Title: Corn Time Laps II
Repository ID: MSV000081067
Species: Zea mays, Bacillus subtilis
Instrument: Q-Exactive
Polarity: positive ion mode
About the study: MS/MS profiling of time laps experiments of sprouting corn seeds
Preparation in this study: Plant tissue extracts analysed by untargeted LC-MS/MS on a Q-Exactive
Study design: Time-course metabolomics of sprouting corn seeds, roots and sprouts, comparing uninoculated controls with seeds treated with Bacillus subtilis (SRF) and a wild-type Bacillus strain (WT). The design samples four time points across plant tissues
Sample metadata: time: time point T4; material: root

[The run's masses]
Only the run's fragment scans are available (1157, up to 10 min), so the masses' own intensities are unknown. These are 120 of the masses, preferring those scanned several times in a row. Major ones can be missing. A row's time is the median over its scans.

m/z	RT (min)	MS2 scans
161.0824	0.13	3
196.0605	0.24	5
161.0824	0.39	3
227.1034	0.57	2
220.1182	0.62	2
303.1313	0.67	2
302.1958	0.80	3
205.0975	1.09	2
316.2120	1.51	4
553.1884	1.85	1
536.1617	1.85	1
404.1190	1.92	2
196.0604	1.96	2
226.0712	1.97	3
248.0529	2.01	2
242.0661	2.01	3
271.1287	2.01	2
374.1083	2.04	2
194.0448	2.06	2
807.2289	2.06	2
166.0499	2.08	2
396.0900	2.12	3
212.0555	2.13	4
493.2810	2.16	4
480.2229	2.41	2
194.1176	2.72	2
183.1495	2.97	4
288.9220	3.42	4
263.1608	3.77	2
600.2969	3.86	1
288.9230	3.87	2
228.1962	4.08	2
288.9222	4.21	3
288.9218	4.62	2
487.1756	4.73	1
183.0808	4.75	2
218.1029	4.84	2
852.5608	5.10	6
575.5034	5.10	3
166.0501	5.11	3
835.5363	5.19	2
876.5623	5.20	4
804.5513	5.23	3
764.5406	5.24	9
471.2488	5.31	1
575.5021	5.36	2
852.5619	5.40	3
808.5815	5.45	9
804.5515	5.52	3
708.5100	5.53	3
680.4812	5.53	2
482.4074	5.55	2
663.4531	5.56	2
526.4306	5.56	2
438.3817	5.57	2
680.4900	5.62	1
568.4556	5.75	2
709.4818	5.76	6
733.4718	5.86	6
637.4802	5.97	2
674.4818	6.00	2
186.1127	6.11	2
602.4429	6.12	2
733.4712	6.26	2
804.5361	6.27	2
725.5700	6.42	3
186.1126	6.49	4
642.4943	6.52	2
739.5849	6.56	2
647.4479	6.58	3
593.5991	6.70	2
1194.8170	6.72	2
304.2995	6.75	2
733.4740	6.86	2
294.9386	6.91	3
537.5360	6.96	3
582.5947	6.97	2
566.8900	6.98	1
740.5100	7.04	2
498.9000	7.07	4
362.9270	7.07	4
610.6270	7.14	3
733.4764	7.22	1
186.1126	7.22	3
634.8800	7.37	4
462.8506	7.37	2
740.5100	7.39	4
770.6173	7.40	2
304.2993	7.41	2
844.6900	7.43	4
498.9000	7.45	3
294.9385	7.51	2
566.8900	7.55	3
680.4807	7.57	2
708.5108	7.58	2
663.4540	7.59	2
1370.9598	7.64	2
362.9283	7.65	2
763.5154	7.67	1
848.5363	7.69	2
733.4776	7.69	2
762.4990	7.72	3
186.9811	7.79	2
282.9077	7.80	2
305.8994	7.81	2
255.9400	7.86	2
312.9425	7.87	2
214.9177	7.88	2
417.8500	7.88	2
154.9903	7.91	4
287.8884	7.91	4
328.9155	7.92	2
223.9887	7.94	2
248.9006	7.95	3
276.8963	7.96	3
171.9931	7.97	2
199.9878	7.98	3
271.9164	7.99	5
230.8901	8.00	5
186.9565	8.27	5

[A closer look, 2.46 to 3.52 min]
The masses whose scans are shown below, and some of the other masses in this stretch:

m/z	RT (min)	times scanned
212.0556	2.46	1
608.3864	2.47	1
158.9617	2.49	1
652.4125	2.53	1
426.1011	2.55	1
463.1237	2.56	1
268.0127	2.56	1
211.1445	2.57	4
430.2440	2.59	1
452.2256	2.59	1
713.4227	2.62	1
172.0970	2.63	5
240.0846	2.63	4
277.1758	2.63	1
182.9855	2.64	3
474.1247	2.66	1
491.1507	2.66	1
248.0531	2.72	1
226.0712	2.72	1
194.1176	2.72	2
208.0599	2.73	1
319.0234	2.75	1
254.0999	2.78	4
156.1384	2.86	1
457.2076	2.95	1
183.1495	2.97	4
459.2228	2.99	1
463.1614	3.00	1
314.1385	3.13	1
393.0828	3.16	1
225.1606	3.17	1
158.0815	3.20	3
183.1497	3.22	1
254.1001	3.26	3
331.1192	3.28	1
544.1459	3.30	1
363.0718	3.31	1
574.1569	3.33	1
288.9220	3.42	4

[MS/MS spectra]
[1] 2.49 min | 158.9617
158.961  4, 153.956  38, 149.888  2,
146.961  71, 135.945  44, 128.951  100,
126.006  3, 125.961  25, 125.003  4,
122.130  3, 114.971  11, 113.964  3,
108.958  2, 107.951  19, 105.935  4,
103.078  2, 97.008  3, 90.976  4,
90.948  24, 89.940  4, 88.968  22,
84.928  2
Reads as salt cluster ion.

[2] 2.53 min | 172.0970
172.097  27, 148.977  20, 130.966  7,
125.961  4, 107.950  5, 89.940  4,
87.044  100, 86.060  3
Tentative composition C8H14NO3+. Possibly formed in the source.
Peak assignments:
- 87.044 = C4H7O2+
- 172.097 = C8H14NO3+ (precursor)

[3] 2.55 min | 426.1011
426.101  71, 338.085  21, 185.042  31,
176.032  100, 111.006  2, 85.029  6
Likely formula C16H21NO11 ([M+Na]+, ion C16H21NNaO11+).
Peak assignments:
- 85.029 = C4H5O2+
- 176.032 = C7H7NNaO3+
- 185.042 = C6H10NaO5+
- 338.085 = C13H17NNaO8+
- 426.101 = C16H21NNaO11+ (precursor)

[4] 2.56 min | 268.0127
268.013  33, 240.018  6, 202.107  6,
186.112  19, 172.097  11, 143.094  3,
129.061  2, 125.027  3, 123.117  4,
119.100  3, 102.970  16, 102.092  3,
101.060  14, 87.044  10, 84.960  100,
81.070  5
Small ions: 101.060 C5H9O2+, 87.044 C4H7O2+. No formula scored well. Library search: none.

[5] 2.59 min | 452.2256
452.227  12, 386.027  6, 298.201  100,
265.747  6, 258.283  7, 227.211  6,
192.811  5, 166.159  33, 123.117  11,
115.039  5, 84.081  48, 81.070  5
[M+Na]+ of C21H35NO8; best candidate, uncertain: COC(=O)CCC(=O)OCCN1C(C)(C)CC(OC(=O)CCC(=O)OC)CC1(C)C.
Chance of each structure for C21H35NO8 [M+Na]+:
- COC(=O)CCC(=O)OCCN1C(C)(C)CC(OC(=O)CCC(=O)OC)CC1(C)C (51%)
- something else (49%)
Peak assignments:
- 81.070 = C6H9+
- 84.081 = C5H10N+
- 115.039 = C5H7O3+
- 123.117 = C9H15+
- 166.159 = C11H20N+
- 298.201 = C16H28NO4+
- 452.227 = C21H35NNaO8+ (precursor)

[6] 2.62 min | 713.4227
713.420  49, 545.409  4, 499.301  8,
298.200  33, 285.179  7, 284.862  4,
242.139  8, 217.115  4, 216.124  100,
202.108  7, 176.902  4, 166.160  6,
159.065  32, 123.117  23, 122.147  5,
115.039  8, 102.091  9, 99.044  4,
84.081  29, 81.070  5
Tentative composition C36H61N2O12+.
Peak assignments:
- 81.070 = C6H9+
- 84.081 = C5H10N+
- 99.044 = C5H7O2+
- 102.091 = C5H12NO+
- 115.039 = C5H7O3+
- 123.117 = C9H15+
- 159.065 = C7H11O4+
- 166.160 = C11H20N+
- 202.108 = C9H16NO4+
- 216.124 = C10H18NO4+
- 242.139 = C12H20NO4+
- 499.301 = C25H43N2O8+
- 713.420 = C36H61N2O12+ (precursor)

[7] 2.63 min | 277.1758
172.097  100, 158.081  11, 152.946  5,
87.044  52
Tentative composition C12H25N2O5+.
Peak assignments:
- 87.044 = C4H7O2+
- 158.081 = C7H12NO3+
- 172.097 = C8H14NO3+

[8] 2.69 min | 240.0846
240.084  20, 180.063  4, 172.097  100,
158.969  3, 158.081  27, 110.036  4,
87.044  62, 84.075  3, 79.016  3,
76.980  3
Small ions: 172.097 C8H14NO3+, 158.081 C7H12NO3+, 87.044 C4H7O2+. Tentative formulas, best first: C9H15NNaO5+, score 0.23. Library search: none.

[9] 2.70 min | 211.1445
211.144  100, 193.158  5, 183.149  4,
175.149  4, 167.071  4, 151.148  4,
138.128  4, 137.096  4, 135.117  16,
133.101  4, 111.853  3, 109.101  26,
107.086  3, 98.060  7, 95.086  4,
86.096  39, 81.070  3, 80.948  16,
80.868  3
Likely formula C11H18N2O2 ([M+H]+, ion C11H19N2O2+). A better scan would help confirm this.
Peak assignments:
- 81.070 = C6H9+
- 86.096 = C5H12N+
- 95.086 = C7H11+
- 98.060 = C5H8NO+
- 107.086 = C8H11+
- 109.101 = C8H13+
- 133.101 = C10H13+
- 135.117 = C10H15+
- 137.096 = C9H13O+
- 138.128 = C9H16N+
- 183.149 = C10H19N2O+
- 211.144 = C11H19N2O2+ (precursor)

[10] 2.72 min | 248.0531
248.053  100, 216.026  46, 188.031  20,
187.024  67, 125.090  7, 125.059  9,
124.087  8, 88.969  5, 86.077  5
[M+Na]+ of C10H11NO5; best candidate, uncertain: HDMBOA, COc1ccc2c(c1)OC(O)C(=O)N2OC. This ion alone may not settle the call.
Peak assignments:
- 125.059 = C7H9O2+
- 187.024 = C8H6NNaO3+•
- 188.031 = C8H7NNaO3+
- 216.026 = C9H7NNaO4+
- 248.053 = C10H11NNaO5+ (precursor)

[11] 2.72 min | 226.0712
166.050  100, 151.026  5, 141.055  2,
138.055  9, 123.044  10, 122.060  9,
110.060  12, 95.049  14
Appears at about the same time as scan 10, and together they fit one molecule, C10H11NO5, as [M+Na]+ there and [M+H]+ here. [M+H]+ of C10H11NO5; best candidate, uncertain: HDMBOA, COc1ccc2c(c1)OC(O)C(=O)N2OC.
Chance of each structure for C10H11NO5 [M+H]+:
- HDMBOA, COc1ccc2c(c1)OC(O)C(=O)N2OC (66%)
- 4-hydroxy-2,7-dimethoxy-1,4-benzoxazin-3-one, COc1ccc2c(c1)OC(OC)C(=O)N2O (4%)
- COC(=O)C(=O)Nc1cc(OC)ccc1O (in silico) (3%)
- something else (27%)
Peak assignments:
- 95.049 = C6H7O+
- 110.060 = C6H8NO+
- 122.060 = C7H8NO+
- 123.044 = C7H7O2+
- 138.055 = C7H8NO2+
- 166.050 = C8H8NO3+

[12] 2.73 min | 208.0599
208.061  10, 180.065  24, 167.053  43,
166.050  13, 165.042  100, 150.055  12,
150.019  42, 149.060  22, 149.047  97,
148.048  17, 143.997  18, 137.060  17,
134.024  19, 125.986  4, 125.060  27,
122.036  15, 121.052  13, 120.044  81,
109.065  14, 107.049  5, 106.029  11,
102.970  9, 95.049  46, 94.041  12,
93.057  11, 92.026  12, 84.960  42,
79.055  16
Tentative composition C10H10NO4+.
Peak assignments:
- 79.055 = C6H7+
- 92.026 = C6H4O+•
- 93.057 = C6H7N+•
- 94.041 = C6H6O+•
- 95.049 = C6H7O+
- 106.029 = C6H4NO+
- 107.049 = C7H7O+
- 109.065 = C7H9O+
- 120.044 = C7H6NO+
- 121.052 = C7H7NO+•
- 122.036 = C7H6O2+•
- 125.060 = C7H9O2+
- 134.024 = C7H4NO2+
- 137.060 = C8H9O2+
- 149.047 = C8H7NO2+•
- 149.060 = C9H9O2+
- 150.019 = C7H4NO3+
- 150.055 = C8H8NO2+
- 165.042 = C8H7NO3+•
- 166.050 = C8H8NO3+
- 180.065 = C9H10NO3+
- 208.061 = C10H10NO4+ (precursor)

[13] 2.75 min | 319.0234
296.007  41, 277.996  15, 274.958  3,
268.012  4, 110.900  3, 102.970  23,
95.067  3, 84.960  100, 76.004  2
Reads as calcium adduct ion (CaC12H11N2O6+).

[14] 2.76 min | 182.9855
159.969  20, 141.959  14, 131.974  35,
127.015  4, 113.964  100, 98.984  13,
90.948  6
Reads as inorganic or metal-containing ion.

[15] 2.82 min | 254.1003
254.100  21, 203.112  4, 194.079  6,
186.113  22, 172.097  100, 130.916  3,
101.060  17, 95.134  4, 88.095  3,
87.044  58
[M+Na]+ of C10H17NO5; best candidate, uncertain: 2-[acetyl(2-acetyloxyethyl)amino]ethyl acetate, CC(=O)OCCN(CCOC(C)=O)C(C)=O. Likely class: Carboxylic acids and derivatives.
Chance of each structure for C10H17NO5 [M+Na]+:
- 2-[acetyl(2-acetyloxyethyl)amino]ethyl acetate, CC(=O)OCCN(CCOC(C)=O)C(C)=O (65%)
- something else (35%)
Peak assignments:
- 87.044 = C4H7O2+
- 101.060 = C5H9O2+
- 172.097 = C8H14NO3+
- 186.113 = C9H16NO3+
- 194.079 = C8H13NNaO3+
- 254.100 = C10H17NNaO5+ (precursor)

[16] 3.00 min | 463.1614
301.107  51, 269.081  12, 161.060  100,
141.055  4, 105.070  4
Tentative composition C23H27O10+.
Peak assignments:
- 105.070 = C8H9+
- 161.060 = C10H9O2+
- 269.081 = C16H13O4+
- 301.107 = C17H17O5+

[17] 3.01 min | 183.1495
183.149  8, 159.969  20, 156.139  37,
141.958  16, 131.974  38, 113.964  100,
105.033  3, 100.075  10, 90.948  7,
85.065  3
The ion is C10H19N2O+. A better scan would help confirm this. Much of the strong signal is not assigned to this ion.

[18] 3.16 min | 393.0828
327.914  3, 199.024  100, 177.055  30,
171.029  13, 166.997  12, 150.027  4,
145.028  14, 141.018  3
Tentative formulas, best first: C18H17O10+, score 0.83; C19H13N4O6+, score 0.11. If C18H17O10+: peaks explained: 199.024 C8H7O6+, 177.055 C10H9O3+, 171.029 C7H7O5+, 145.028 C9H5O2+. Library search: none.

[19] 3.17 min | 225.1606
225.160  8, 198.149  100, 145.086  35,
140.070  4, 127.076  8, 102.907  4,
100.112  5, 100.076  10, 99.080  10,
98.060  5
Precursor loses HCN to 198.149. Small ions: 127.076 C7H11O2+, 100.112 C6H14N+, 100.076 C5H10NO+, 99.080 C6H11O+, 98.060 C5H8NO+. No formula scored well. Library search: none.

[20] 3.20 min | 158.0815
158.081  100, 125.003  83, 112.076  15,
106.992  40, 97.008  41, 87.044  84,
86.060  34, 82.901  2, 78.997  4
Tentative composition C7H12NO3+.

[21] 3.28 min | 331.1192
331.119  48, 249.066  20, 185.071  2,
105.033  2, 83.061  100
[M+H]+ of C19H14N4O2; best candidate, uncertain: Auranthine, O=C1NC2CCc3nc4ccccc4c(=O)n3C2=Nc2ccccc21. Likely class: Benzodiazepines.
Chance of each structure for C19H14N4O2 [M+H]+:
- Auranthine, O=C1NC2CCc3nc4ccccc4c(=O)n3C2=Nc2ccccc21 (58%)
- Cn1cncc1C1(O)c2ccccc2-n2c1nc1ccccc1c2=O (in silico) (3%)
- N#CCCC1NC(=O)c2ccccc2-n2c1nc1ccccc1c2=O (3%)
- something else (36%)
Peak assignments:
- 83.061 = C4H7N2+
- 249.066 = C15H9N2O2+
- 331.119 = C19H15N4O2+ (precursor)

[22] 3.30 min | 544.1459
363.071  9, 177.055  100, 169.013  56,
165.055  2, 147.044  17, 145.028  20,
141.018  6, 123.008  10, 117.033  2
Likely formula C26H22O12 ([M+NH4]+, ion C26H26NO12+).
Peak assignments:
- 141.018 = C6H5O4+
- 145.028 = C9H5O2+
- 147.044 = C9H7O2+
- 169.013 = C7H5O5+
- 177.055 = C10H9O3+
- 363.071 = C17H15O9+

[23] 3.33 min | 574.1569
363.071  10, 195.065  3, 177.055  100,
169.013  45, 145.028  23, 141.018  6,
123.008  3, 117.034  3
Tentative composition C27H28NO13+.
Peak assignments:
- 141.018 = C6H5O4+
- 145.028 = C9H5O2+
- 169.013 = C7H5O5+
- 177.055 = C10H9O3+
- 363.071 = C17H15O9+

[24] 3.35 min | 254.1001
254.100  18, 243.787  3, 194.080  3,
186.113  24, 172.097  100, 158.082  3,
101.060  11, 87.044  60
[M+Na]+ of C10H17NO5; best candidate, uncertain: 2-[acetyl(2-acetyloxyethyl)amino]ethyl acetate, CC(=O)OCCN(CCOC(C)=O)C(C)=O. Likely class: Carboxylic acids and derivatives.
Chance of each structure for C10H17NO5 [M+Na]+:
- 2-[acetyl(2-acetyloxyethyl)amino]ethyl acetate, CC(=O)OCCN(CCOC(C)=O)C(C)=O (65%)
- something else (35%)
Peak assignments:
- 87.044 = C4H7O2+
- 101.060 = C5H9O2+
- 172.097 = C8H14NO3+
- 186.113 = C9H16NO3+
- 254.100 = C10H17NNaO5+ (precursor)

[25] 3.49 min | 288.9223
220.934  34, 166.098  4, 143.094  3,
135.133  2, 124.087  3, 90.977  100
Reads as inorganic or metal-containing ion.

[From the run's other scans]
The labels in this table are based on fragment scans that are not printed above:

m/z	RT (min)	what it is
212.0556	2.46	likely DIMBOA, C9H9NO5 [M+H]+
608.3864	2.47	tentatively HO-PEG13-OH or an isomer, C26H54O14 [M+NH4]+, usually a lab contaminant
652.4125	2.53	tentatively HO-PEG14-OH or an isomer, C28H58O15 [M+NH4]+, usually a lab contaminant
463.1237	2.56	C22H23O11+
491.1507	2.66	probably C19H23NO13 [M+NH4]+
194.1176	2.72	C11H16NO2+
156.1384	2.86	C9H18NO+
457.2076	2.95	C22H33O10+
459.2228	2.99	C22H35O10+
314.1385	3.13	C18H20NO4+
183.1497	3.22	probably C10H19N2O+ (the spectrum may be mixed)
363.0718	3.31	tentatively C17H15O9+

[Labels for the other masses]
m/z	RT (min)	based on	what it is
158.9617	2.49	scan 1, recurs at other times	probably a salt cluster ion (perhaps background, or a peak's tail)
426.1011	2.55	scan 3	probably C16H21NO11 [M+Na]+
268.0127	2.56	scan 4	no label
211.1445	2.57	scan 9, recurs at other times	probably C11H18N2O2 [M+H]+ (perhaps background, or a peak's tail)
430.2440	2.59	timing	probably [M+H]+ of the molecule that gives 452.2256 (C21H35NO8), usually a lab contaminant
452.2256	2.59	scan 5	tentatively COC(=O)CCC(=O)OCCN1C(C)(C)CC(OC(=O)CCC(=O)OC)CC1(C)C, C21H35NO8 [M+Na]+, usually a lab contaminant
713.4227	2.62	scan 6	tentatively C36H61N2O12+
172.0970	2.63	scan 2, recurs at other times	tentatively C8H14NO3+ (perhaps background, or a peak's tail)
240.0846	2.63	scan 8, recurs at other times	no label (perhaps background, or a peak's tail)
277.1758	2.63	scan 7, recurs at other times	tentatively C12H25N2O5+ (perhaps background, or a peak's tail)
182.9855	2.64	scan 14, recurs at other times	probably an inorganic or metal-containing ion (perhaps background, or a peak's tail)
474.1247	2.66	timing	probably [M+H]+ of the molecule that gives 491.1507 (C19H23NO13)
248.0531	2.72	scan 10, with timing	probably [M+Na]+ of the molecule that gives 226.0712 (tentatively HDMBOA)
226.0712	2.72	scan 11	tentatively HDMBOA, C10H11NO5 [M+H]+
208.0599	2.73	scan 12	tentatively C10H10NO4+
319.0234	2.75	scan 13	probably a calcium adduct ion
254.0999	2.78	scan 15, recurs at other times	tentatively 2-[acetyl(2-acetyloxyethyl)amino]ethyl acetate, C10H17NO5 [M+Na]+, usually a lab contaminant (perhaps background, or a peak's tail)
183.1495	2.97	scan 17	probably C10H19N2O+ (the spectrum may be mixed)
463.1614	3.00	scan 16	tentatively C23H27O10+
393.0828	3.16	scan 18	no label
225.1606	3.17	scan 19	no label
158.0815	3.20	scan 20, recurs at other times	tentatively C7H12NO3+ (perhaps background, or a peak's tail)
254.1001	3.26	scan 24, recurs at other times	tentatively 2-[acetyl(2-acetyloxyethyl)amino]ethyl acetate, C10H17NO5 [M+Na]+, usually a lab contaminant (perhaps background, or a peak's tail)
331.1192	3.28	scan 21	tentatively Auranthine, C19H14N4O2 [M+H]+
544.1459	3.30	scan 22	probably C26H22O12 [M+NH4]+
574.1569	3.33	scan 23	tentatively C27H28NO13+
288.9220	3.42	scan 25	probably an inorganic or metal-containing ion

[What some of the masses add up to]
- At 2.59 min, 2 masses probably come from one molecule, tentatively COC(=O)CCC(=O)OCCN1C(C)(C)CC(OC(=O)CCC(=O)OC)CC1(C)C (C21H35NO8), usually a lab contaminant: 452.2256 [M+Na]+ and 430.2440 [M+H]+.
- At 2.66 min, 2 masses probably come from one molecule, C19H23NO13: 491.1507 [M+NH4]+ and 474.1247 [M+H]+.
- At 2.72 min, 2 masses probably come from one molecule, tentatively HDMBOA (C10H11NO5): 226.0712 [M+H]+ and 248.0531 [M+Na]+.